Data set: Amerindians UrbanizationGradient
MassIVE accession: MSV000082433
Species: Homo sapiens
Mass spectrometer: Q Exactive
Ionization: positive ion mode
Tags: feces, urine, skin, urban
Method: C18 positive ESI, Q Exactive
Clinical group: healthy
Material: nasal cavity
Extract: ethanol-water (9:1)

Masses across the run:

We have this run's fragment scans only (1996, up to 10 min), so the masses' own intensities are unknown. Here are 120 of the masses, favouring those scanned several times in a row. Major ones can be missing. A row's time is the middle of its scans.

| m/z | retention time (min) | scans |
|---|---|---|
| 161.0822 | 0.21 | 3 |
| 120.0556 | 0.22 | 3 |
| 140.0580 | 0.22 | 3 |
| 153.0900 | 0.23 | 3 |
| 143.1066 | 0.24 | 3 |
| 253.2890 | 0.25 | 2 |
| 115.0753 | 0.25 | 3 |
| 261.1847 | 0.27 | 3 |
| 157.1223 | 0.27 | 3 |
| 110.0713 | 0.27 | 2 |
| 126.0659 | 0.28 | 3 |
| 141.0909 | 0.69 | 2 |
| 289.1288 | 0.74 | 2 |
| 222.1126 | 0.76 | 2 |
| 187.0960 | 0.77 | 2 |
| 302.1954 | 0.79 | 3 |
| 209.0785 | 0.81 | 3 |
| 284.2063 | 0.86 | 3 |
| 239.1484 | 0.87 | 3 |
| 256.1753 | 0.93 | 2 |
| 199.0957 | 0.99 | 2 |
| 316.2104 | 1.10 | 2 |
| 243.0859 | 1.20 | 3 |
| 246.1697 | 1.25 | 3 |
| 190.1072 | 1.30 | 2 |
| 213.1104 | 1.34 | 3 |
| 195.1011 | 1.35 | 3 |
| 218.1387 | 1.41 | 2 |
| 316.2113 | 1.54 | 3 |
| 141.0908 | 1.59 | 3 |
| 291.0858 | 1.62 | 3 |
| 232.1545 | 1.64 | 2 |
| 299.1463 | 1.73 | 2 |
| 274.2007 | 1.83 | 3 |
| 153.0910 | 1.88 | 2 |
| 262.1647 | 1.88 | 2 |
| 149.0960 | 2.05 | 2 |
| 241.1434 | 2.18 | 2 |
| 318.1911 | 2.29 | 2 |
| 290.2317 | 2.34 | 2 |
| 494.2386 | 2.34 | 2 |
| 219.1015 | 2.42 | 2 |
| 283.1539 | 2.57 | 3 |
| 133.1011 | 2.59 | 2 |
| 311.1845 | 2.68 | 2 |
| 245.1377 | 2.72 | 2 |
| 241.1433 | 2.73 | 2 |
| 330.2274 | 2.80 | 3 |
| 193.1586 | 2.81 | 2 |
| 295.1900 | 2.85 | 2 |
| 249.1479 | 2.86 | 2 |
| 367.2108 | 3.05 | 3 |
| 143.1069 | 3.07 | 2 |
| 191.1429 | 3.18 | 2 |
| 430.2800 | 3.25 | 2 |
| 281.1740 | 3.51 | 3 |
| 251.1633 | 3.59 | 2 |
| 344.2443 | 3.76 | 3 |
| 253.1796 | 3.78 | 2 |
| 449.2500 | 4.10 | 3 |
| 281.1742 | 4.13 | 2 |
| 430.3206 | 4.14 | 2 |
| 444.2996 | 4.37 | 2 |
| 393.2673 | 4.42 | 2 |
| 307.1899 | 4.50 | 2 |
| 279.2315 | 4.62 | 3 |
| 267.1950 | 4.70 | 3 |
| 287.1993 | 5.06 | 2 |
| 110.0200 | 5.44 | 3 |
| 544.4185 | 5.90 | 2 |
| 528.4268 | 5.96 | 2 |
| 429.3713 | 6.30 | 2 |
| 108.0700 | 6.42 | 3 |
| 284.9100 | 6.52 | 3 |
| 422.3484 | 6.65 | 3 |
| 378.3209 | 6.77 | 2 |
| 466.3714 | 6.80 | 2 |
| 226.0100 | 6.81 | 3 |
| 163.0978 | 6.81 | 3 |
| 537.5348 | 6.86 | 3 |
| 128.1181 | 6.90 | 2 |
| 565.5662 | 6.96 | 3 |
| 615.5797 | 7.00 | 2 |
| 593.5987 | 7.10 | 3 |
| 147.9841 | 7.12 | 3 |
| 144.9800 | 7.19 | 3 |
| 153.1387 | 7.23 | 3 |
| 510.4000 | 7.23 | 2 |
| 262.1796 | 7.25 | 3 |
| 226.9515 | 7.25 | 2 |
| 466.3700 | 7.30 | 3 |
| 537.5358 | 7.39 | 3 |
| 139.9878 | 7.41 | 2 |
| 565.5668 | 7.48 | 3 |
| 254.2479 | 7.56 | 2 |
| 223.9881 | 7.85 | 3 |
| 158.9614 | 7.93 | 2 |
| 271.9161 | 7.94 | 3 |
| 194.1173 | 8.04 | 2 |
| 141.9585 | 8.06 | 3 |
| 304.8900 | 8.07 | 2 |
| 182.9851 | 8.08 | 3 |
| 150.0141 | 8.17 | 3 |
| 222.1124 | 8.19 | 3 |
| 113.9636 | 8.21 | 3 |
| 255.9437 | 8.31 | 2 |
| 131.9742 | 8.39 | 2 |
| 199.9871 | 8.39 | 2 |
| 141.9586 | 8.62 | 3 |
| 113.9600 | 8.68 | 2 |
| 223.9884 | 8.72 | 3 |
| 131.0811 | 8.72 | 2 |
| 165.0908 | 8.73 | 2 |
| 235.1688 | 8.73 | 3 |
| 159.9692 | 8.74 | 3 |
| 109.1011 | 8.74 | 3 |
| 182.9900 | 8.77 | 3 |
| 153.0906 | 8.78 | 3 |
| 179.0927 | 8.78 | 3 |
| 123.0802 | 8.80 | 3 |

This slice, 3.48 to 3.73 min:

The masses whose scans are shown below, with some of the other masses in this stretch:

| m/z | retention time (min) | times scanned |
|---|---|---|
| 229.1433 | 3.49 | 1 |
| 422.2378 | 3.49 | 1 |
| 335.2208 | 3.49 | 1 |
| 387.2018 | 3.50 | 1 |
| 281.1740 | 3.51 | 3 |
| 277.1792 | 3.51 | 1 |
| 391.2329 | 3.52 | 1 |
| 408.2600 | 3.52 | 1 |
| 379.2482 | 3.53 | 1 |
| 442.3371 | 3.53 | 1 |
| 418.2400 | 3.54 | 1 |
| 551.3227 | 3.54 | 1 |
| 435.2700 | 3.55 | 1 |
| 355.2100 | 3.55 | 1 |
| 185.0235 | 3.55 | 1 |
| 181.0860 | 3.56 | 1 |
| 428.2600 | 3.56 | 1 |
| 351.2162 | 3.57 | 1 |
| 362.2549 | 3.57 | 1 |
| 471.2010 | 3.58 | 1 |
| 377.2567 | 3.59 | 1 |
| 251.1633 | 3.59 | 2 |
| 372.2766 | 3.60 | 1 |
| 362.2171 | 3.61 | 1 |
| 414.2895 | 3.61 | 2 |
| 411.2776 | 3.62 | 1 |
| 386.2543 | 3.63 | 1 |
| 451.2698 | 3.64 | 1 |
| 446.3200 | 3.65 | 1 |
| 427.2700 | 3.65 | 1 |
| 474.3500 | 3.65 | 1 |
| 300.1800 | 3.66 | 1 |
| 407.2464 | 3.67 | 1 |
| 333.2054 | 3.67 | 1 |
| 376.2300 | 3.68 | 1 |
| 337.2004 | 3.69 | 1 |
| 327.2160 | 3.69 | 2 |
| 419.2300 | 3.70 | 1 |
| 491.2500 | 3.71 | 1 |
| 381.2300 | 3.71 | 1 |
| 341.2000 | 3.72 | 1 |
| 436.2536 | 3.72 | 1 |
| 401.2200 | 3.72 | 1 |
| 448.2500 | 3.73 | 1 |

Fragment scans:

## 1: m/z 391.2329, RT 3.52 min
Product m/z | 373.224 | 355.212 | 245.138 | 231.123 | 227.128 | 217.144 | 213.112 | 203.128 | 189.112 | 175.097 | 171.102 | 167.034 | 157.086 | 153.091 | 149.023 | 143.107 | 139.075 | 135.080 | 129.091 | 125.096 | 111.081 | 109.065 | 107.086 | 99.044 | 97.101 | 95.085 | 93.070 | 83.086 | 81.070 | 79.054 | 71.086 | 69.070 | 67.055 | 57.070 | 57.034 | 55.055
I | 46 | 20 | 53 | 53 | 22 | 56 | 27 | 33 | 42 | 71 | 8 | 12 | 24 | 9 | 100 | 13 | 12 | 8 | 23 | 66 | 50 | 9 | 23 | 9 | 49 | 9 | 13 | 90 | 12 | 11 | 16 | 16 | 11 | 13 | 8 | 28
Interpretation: Tentative composition C19H35O8+.
Peak assignments: 373.224 C19H33O7+ | 355.212 C19H31O6+ | 245.138 C12H21O5+ | 231.123 C11H19O5+ | 227.128 C12H19O4+ | 217.144 C11H21O4+ | 213.112 C11H17O4+ | 203.128 C10H19O4+ | 189.112 C9H17O4+ | 175.097 C8H15O4+ | 171.102 C9H15O3+ | 167.034 C8H7O4+ | 157.086 C8H13O3+ | 153.091 C9H13O2+ | 149.023 C8H5O3+ | 143.107 C8H15O2+ | 139.075 C8H11O2+ | 129.091 C7H13O2+ | 111.081 C7H11O+ | 109.065 C7H9O+ | 107.086 C8H11+ | 99.044 C5H7O2+ | 97.101 C7H13+ | 95.085 C7H11+ | 93.070 C7H9+ | 83.086 C6H11+ | 81.070 C6H9+ | 79.054 C6H7+ | 71.086 C5H11+ | 69.070 C5H9+ | 67.055 C5H7+ | 57.070 C4H9+ | 57.034 C3H5O+ | 55.055 C4H7+

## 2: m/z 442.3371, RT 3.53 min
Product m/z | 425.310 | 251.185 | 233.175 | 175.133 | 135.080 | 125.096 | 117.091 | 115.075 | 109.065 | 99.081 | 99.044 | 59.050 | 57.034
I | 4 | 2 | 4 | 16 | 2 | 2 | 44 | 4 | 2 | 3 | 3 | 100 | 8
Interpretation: Likely PPG (7), CC(O)COC(C)COC(C)COC(C)COC(C)COC(C)COC(C)CO (C21H44O8, [M+NH4]+). Class: Organooxygen compounds.
Peak assignments: 233.175 C12H25O4+ | 175.133 C9H19O3+ | 117.091 C6H13O2+ | 59.050 C3H7O+ | 57.034 C3H5O+
Ranked candidates for C21H44O8 [M+NH4]+: PPG (7), CC(O)COC(C)COC(C)COC(C)COC(C)COC(C)COC(C)CO 0.71 | CC(O)COCC(C)OCC(C)OCC(C)OCC(C)OCC(C)OCC(C)O 0.05 | none of these 0.24

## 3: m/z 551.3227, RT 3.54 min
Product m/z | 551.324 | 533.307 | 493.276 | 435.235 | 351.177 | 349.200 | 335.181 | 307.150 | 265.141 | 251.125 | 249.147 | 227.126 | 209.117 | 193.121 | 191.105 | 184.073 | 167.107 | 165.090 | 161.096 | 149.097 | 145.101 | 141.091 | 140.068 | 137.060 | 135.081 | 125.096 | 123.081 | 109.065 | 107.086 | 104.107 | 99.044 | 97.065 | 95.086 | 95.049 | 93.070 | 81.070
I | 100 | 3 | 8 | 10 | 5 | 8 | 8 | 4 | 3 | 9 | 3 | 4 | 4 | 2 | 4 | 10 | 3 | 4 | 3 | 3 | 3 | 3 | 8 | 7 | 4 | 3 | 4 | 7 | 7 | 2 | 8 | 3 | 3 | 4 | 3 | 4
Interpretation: Fragments with one fitting formula: 149.097 C10H13O+, 145.101 C11H13+, 107.086 C8H11+, 104.107 C5H14NO+, 97.065 C6H9O+, 95.086 C7H11+, 95.049 C6H7O+, 93.070 C7H9+, 81.070 C6H9+. Formula: undetermined. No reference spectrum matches.

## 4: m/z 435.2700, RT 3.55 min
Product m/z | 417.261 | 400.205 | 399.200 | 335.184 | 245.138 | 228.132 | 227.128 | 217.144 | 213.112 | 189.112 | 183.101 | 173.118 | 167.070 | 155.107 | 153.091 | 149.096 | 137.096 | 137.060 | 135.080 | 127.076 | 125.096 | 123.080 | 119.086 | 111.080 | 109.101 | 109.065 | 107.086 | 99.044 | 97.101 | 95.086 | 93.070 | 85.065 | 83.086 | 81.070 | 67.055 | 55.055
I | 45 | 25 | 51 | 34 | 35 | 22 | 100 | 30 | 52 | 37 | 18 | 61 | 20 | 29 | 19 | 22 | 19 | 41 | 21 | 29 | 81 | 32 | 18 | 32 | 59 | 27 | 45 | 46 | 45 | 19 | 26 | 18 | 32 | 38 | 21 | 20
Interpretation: Losses from the precursor: H2O to 417.261. Fragments with one fitting formula: 173.118 C9H17O3+, 119.086 C9H11+, 109.101 C8H13+, 107.086 C8H11+, 97.101 C7H13+, 95.086 C7H11+, 93.070 C7H9+, 83.086 C6H11+, 81.070 C6H9+, 67.055 C5H7+, 55.055 C4H7+. Formula candidates: C20H39N2O8+ 0.49. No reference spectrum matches.

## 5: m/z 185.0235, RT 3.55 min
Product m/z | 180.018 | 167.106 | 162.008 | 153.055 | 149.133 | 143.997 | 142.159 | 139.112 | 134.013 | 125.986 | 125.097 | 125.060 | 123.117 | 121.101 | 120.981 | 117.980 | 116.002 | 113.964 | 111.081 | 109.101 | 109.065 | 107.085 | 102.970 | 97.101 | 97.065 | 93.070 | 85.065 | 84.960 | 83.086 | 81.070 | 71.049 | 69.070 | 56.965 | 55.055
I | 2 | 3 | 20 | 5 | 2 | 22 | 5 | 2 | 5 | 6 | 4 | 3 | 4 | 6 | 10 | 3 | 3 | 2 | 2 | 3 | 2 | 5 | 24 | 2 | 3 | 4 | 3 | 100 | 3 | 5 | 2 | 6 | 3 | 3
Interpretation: Reads as calcium adduct ion (CaC5H9N2O3+). This scan alone may not settle the call.

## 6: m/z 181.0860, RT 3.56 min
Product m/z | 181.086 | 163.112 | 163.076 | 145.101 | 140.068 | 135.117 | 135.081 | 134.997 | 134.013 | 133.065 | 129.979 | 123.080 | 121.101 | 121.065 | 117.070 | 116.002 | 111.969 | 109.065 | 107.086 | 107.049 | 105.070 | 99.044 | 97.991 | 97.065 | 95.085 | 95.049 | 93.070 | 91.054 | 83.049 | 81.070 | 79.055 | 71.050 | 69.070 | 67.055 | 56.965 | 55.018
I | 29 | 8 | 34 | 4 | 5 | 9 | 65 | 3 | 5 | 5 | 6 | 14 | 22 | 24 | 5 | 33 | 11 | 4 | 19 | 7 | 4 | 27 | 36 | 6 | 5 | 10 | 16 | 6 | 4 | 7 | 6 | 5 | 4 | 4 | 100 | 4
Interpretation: Tentative composition C10H13O3+.
Peak assignments: 181.086 precursor | 163.076 C10H11O2+ | 133.065 C9H9O+ | 121.065 C8H9O+ | 117.070 C9H9+ | 109.065 C7H9O+ | 107.086 C8H11+ | 107.049 C7H7O+ | 99.044 C5H7O2+ | 97.065 C6H9O+ | 95.085 C7H11+ | 95.049 C6H7O+ | 93.070 C7H9+ | 91.054 C7H7+ | 83.049 C5H7O+ | 81.070 C6H9+ | 79.055 C6H7+ | 71.050 C4H7O+ | 69.070 C5H9+ | 67.055 C5H7+ | 55.018 C3H3O+

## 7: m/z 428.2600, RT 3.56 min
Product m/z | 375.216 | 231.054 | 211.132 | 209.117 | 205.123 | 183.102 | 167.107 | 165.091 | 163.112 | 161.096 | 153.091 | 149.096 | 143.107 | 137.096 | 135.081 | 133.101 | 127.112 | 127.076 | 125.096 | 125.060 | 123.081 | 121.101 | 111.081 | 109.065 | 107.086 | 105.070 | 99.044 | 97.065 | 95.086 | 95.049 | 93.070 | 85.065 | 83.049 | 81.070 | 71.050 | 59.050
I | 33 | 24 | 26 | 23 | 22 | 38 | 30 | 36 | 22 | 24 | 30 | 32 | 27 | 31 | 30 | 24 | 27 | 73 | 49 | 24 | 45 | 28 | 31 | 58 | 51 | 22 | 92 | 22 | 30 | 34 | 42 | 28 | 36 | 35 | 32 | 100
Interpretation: Fragments with one fitting formula: 107.086 C8H11+, 105.070 C8H9+, 95.086 C7H11+, 93.070 C7H9+, 81.070 C6H9+, 71.050 C4H7O+, 59.050 C3H7O+. Formula candidates: C29H34NO2+ 0.09. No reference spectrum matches.

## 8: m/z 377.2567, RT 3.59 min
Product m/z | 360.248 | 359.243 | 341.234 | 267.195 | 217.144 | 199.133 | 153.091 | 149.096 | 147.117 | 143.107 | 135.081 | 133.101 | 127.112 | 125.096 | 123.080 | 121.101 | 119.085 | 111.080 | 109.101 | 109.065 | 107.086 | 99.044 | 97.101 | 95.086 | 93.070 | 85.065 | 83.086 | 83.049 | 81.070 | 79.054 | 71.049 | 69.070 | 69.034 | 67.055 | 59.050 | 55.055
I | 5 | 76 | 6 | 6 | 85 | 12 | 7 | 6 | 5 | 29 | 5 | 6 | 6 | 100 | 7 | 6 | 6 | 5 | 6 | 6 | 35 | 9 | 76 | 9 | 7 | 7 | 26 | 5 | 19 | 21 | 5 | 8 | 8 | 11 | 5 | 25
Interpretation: Fragments with one fitting formula: 119.085 C9H11+, 109.101 C8H13+, 107.086 C8H11+, 97.101 C7H13+, 95.086 C7H11+, 93.070 C7H9+, 83.086 C6H11+, 81.070 C6H9+, 79.054 C6H7+, 69.070 C5H9+, 69.034 C4H5O+, 67.055 C5H7+, 55.055 C4H7+. Formula candidates: C20H33N4O3+ 0.42. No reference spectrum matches.

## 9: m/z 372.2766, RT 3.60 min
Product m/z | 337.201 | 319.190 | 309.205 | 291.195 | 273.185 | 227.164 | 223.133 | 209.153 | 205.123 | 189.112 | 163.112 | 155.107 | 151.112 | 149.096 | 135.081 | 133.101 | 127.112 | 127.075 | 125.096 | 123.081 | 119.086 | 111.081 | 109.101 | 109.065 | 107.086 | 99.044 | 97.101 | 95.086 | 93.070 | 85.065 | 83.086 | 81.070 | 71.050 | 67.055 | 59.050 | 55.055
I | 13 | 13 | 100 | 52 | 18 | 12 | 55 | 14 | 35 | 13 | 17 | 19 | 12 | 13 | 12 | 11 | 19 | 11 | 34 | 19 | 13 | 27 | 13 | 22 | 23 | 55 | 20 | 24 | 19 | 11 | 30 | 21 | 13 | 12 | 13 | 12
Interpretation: C20H38NO5+; most likely C20H34O5 as [M+NH4]+. No structure assigned.
Peak assignments: 309.205 C18H29O4+ | 291.195 C18H27O3+ | 273.185 C18H25O2+ | 227.164 C13H23O3+ | 209.153 C13H21O2+ | 189.112 C9H17O4+ | 163.112 C11H15O+ | 155.107 C9H15O2+ | 151.112 C10H15O+ | 149.096 C10H13O+ | 127.112 C8H15O+ | 127.075 C7H11O2+ | 119.086 C9H11+ | 111.081 C7H11O+ | 109.101 C8H13+ | 109.065 C7H9O+ | 107.086 C8H11+ | 99.044 C5H7O2+ | 97.101 C7H13+ | 95.086 C7H11+ | 93.070 C7H9+ | 85.065 C5H9O+ | 83.086 C6H11+ | 81.070 C6H9+ | 71.050 C4H7O+ | 67.055 C5H7+ | 59.050 C3H7O+ | 55.055 C4H7+

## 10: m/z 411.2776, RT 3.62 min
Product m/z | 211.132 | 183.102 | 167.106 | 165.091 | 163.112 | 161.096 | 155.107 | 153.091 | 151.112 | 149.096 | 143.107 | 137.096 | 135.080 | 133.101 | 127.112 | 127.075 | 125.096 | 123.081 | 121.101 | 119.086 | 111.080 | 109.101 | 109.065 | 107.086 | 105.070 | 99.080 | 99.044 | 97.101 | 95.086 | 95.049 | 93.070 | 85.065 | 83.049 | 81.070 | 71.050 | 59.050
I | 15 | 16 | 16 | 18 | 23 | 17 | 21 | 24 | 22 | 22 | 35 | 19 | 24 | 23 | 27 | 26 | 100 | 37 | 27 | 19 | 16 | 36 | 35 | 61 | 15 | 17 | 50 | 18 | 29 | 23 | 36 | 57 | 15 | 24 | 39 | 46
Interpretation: Fragments with one fitting formula: 163.112 C11H15O+, 119.086 C9H11+, 109.101 C8H13+, 107.086 C8H11+, 105.070 C8H9+, 97.101 C7H13+, 95.086 C7H11+, 93.070 C7H9+, 81.070 C6H9+, 71.050 C4H7O+, 59.050 C3H7O+. Formula: undetermined. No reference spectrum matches.

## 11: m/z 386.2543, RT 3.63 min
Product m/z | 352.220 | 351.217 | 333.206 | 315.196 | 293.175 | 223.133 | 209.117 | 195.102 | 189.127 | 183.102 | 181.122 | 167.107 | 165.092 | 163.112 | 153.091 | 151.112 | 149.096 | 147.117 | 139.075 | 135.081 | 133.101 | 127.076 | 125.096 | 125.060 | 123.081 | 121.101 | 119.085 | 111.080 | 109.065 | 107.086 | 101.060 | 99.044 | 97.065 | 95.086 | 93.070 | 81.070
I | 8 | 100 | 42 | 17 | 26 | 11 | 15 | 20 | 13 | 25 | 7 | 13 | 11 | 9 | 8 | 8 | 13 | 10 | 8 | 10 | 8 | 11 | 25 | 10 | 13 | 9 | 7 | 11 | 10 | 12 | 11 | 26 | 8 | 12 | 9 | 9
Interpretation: Tentative composition C20H36NO6+.
Peak assignments: 351.217 C20H31O5+ | 333.206 C20H29O4+ | 315.196 C20H27O3+ | 293.175 C17H25O4+ | 223.133 C13H19O3+ | 209.117 C12H17O3+ | 195.102 C11H15O3+ | 189.127 C13H17O+ | 183.102 C10H15O3+ | 181.122 C11H17O2+ | 167.107 C10H15O2+ | 165.092 C10H13O2+ | 163.112 C11H15O+ | 153.091 C9H13O2+ | 151.112 C10H15O+ | 149.096 C10H13O+ | 147.117 C11H15+ | 139.075 C8H11O2+ | 127.076 C7H11O2+ | 125.060 C7H9O2+ | 119.085 C9H11+ | 111.080 C7H11O+ | 109.065 C7H9O+ | 107.086 C8H11+ | 101.060 C5H9O2+ | 99.044 C5H7O2+ | 97.065 C6H9O+ | 95.086 C7H11+ | 93.070 C7H9+ | 81.070 C6H9+

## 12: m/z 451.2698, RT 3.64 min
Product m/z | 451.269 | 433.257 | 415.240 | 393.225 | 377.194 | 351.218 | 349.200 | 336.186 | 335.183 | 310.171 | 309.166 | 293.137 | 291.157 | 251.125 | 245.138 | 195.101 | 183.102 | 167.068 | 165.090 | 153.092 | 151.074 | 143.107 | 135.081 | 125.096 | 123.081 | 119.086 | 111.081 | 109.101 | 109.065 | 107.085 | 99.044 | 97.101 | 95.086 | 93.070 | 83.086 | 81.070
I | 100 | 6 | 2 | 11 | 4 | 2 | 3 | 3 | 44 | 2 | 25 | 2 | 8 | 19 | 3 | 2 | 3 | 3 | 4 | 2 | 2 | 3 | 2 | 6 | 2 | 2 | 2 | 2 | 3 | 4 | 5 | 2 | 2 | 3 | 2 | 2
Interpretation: Tentative composition C25H39O7+. This scan alone may not settle the call.

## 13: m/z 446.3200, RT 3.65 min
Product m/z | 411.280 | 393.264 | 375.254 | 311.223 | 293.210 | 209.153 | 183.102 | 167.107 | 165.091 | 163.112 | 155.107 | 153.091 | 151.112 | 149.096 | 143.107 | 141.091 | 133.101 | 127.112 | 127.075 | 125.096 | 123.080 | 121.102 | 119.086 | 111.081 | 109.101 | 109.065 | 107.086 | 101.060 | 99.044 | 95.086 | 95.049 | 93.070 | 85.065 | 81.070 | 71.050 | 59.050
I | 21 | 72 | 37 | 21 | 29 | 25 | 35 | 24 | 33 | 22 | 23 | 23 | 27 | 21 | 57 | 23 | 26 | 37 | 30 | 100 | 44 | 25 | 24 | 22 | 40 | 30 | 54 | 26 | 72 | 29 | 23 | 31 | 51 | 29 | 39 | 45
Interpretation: Fragments with one fitting formula: 149.096 C10H13O+, 119.086 C9H11+, 109.101 C8H13+, 109.065 C7H9O+, 107.086 C8H11+, 101.060 C5H9O2+, 95.086 C7H11+, 93.070 C7H9+, 81.070 C6H9+, 71.050 C4H7O+, 59.050 C3H7O+. Formula: undetermined. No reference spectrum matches.

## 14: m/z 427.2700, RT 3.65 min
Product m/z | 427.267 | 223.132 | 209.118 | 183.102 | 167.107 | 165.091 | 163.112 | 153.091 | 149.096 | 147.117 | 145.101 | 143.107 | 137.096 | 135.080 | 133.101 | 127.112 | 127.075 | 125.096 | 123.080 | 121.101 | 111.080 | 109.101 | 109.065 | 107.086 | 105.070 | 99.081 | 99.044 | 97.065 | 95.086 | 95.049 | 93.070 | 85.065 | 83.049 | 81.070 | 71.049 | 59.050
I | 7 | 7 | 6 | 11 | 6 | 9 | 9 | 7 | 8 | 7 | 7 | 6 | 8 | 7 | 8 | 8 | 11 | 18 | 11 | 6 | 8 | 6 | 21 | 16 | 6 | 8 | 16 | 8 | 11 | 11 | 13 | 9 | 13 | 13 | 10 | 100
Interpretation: Fragments with one fitting formula: 149.096 C10H13O+, 147.117 C11H15+, 145.101 C11H13+, 109.101 C8H13+, 107.086 C8H11+, 105.070 C8H9+, 95.086 C7H11+, 93.070 C7H9+, 81.070 C6H9+, 71.049 C4H7O+, 59.050 C3H7O+. Formula candidates: C23H39O7+ 0.45. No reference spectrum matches. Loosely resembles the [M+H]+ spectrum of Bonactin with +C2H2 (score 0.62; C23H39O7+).

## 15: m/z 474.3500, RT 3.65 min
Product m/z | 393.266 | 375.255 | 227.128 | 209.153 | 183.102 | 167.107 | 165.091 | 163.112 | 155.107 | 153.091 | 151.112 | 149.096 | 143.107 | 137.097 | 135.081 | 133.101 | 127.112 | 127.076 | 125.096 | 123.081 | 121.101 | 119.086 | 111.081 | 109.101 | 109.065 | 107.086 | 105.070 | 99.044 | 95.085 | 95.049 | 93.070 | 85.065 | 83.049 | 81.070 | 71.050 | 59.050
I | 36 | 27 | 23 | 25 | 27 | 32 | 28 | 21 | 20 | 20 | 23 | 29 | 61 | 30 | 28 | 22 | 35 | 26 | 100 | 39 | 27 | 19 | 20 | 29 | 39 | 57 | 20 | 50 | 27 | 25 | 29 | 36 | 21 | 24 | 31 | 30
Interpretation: Fragments with one fitting formula: 149.096 C10H13O+, 137.097 C9H13O+, 119.086 C9H11+, 111.081 C7H11O+, 109.101 C8H13+, 107.086 C8H11+, 105.070 C8H9+, 95.085 C7H11+, 93.070 C7H9+, 85.065 C5H9O+, 81.070 C6H9+, 71.050 C4H7O+, 59.050 C3H7O+. Formula: undetermined. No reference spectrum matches.

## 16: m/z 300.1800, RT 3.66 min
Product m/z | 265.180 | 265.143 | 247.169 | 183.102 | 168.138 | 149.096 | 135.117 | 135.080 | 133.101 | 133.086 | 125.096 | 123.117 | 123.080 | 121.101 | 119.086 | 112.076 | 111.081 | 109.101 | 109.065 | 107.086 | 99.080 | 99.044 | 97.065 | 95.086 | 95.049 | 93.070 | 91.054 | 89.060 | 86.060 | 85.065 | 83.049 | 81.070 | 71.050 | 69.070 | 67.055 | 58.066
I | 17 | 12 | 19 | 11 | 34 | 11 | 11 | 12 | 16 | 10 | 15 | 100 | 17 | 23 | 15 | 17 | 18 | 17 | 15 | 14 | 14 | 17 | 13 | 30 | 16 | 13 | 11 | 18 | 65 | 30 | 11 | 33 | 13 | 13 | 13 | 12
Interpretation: Tentative composition C15H26NO5+.
Peak assignments: 265.143 C15H21O4+ | 183.102 C10H15O3+ | 168.138 C10H18NO+ | 149.096 C10H13O+ | 135.117 C10H15+ | 123.117 C9H15+ | 119.086 C9H11+ | 112.076 C6H10NO+ | 111.081 C7H11O+ | 109.101 C8H13+ | 109.065 C7H9O+ | 107.086 C8H11+ | 99.080 C6H11O+ | 99.044 C5H7O2+ | 97.065 C6H9O+ | 95.086 C7H11+ | 95.049 C6H7O+ | 93.070 C7H9+ | 91.054 C7H7+ | 89.060 C4H9O2+ | 86.060 C4H8NO+ | 85.065 C5H9O+ | 83.049 C5H7O+ | 81.070 C6H9+ | 71.050 C4H7O+ | 69.070 C5H9+ | 67.055 C5H7+ | 58.066 C3H8N+

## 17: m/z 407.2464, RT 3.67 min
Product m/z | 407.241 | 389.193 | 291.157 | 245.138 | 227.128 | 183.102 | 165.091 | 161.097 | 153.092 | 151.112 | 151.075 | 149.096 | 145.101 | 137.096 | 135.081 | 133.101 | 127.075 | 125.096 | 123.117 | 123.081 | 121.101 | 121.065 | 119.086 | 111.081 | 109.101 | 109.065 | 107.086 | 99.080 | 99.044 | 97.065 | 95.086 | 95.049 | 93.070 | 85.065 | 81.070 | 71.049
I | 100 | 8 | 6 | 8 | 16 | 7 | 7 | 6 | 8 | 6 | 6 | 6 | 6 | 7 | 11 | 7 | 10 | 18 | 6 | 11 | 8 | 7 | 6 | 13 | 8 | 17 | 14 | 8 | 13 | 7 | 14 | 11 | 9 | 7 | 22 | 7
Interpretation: Fragments with one fitting formula: 145.101 C11H13+, 123.117 C9H15+, 121.065 C8H9O+, 119.086 C9H11+, 109.101 C8H13+, 107.086 C8H11+, 95.086 C7H11+, 93.070 C7H9+, 81.070 C6H9+, 71.049 C4H7O+. Formula: undetermined. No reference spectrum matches.

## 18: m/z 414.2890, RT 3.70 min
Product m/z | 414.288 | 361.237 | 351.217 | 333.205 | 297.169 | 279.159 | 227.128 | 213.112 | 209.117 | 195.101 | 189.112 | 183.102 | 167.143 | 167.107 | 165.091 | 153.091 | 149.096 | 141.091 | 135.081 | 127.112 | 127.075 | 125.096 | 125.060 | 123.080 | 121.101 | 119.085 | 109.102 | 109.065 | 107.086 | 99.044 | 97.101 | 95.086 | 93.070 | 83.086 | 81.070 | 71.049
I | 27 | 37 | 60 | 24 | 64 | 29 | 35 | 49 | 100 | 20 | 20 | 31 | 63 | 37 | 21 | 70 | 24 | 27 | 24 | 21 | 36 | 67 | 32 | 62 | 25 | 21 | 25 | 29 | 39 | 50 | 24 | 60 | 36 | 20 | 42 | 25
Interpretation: Fragments with one fitting formula: 119.085 C9H11+, 109.102 C8H13+, 107.086 C8H11+, 97.101 C7H13+, 95.086 C7H11+, 93.070 C7H9+, 83.086 C6H11+, 81.070 C6H9+. Formula: undetermined. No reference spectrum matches.

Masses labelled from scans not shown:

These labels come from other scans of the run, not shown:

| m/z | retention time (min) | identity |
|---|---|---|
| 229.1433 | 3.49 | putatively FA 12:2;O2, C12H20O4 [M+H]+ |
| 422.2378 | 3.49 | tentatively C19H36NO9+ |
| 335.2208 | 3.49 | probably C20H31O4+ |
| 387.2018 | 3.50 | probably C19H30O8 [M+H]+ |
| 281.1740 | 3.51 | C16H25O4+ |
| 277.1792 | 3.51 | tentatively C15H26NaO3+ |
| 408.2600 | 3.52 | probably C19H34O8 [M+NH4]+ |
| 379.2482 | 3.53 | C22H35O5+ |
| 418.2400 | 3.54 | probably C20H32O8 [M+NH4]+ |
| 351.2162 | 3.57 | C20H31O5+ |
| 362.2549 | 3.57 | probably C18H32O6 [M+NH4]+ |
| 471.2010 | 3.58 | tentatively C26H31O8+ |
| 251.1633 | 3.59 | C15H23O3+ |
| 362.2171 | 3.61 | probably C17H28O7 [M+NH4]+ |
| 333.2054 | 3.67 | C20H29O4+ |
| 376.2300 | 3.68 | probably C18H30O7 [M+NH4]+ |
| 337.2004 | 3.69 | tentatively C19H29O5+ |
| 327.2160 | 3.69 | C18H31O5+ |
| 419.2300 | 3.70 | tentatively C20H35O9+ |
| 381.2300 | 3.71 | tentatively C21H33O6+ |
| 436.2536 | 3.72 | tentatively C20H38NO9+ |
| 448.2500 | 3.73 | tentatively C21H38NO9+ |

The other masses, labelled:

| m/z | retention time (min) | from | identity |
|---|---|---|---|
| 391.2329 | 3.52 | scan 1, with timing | probably [M+H]+ of the molecule that gives 408.2600 (C19H34O8) |
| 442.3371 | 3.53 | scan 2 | likely PPG (7), C21H44O8 [M+NH4]+, usually a lab contaminant |
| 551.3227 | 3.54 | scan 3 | no label |
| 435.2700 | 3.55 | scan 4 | no label |
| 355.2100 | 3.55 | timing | probably [M+H-2H2O]+ of the molecule that gives 408.2600 (C19H34O8) |
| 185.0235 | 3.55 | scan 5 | probably a calcium adduct ion |
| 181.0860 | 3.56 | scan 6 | tentatively C10H13O3+ |
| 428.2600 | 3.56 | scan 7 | no label |
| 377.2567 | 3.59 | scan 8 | no label |
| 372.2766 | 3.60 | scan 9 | probably C20H34O5 [M+NH4]+ |
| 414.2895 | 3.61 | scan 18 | no label |
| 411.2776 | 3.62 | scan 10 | no label |
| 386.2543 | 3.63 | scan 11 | tentatively C20H36NO6+ |
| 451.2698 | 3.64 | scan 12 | tentatively C25H39O7+ |
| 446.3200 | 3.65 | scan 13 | no label |
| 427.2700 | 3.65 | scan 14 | no label |
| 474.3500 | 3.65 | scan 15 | no label |
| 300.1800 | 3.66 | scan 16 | tentatively C15H26NO5+ |
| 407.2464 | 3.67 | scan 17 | no label |
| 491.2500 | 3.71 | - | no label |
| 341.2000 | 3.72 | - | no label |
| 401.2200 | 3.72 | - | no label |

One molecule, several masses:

- At 3.52 min, 3 masses probably come from one molecule, C19H34O8: 408.2600 [M+NH4]+, 391.2329 [M+H]+ and 355.2100 [M+H-2H2O]+.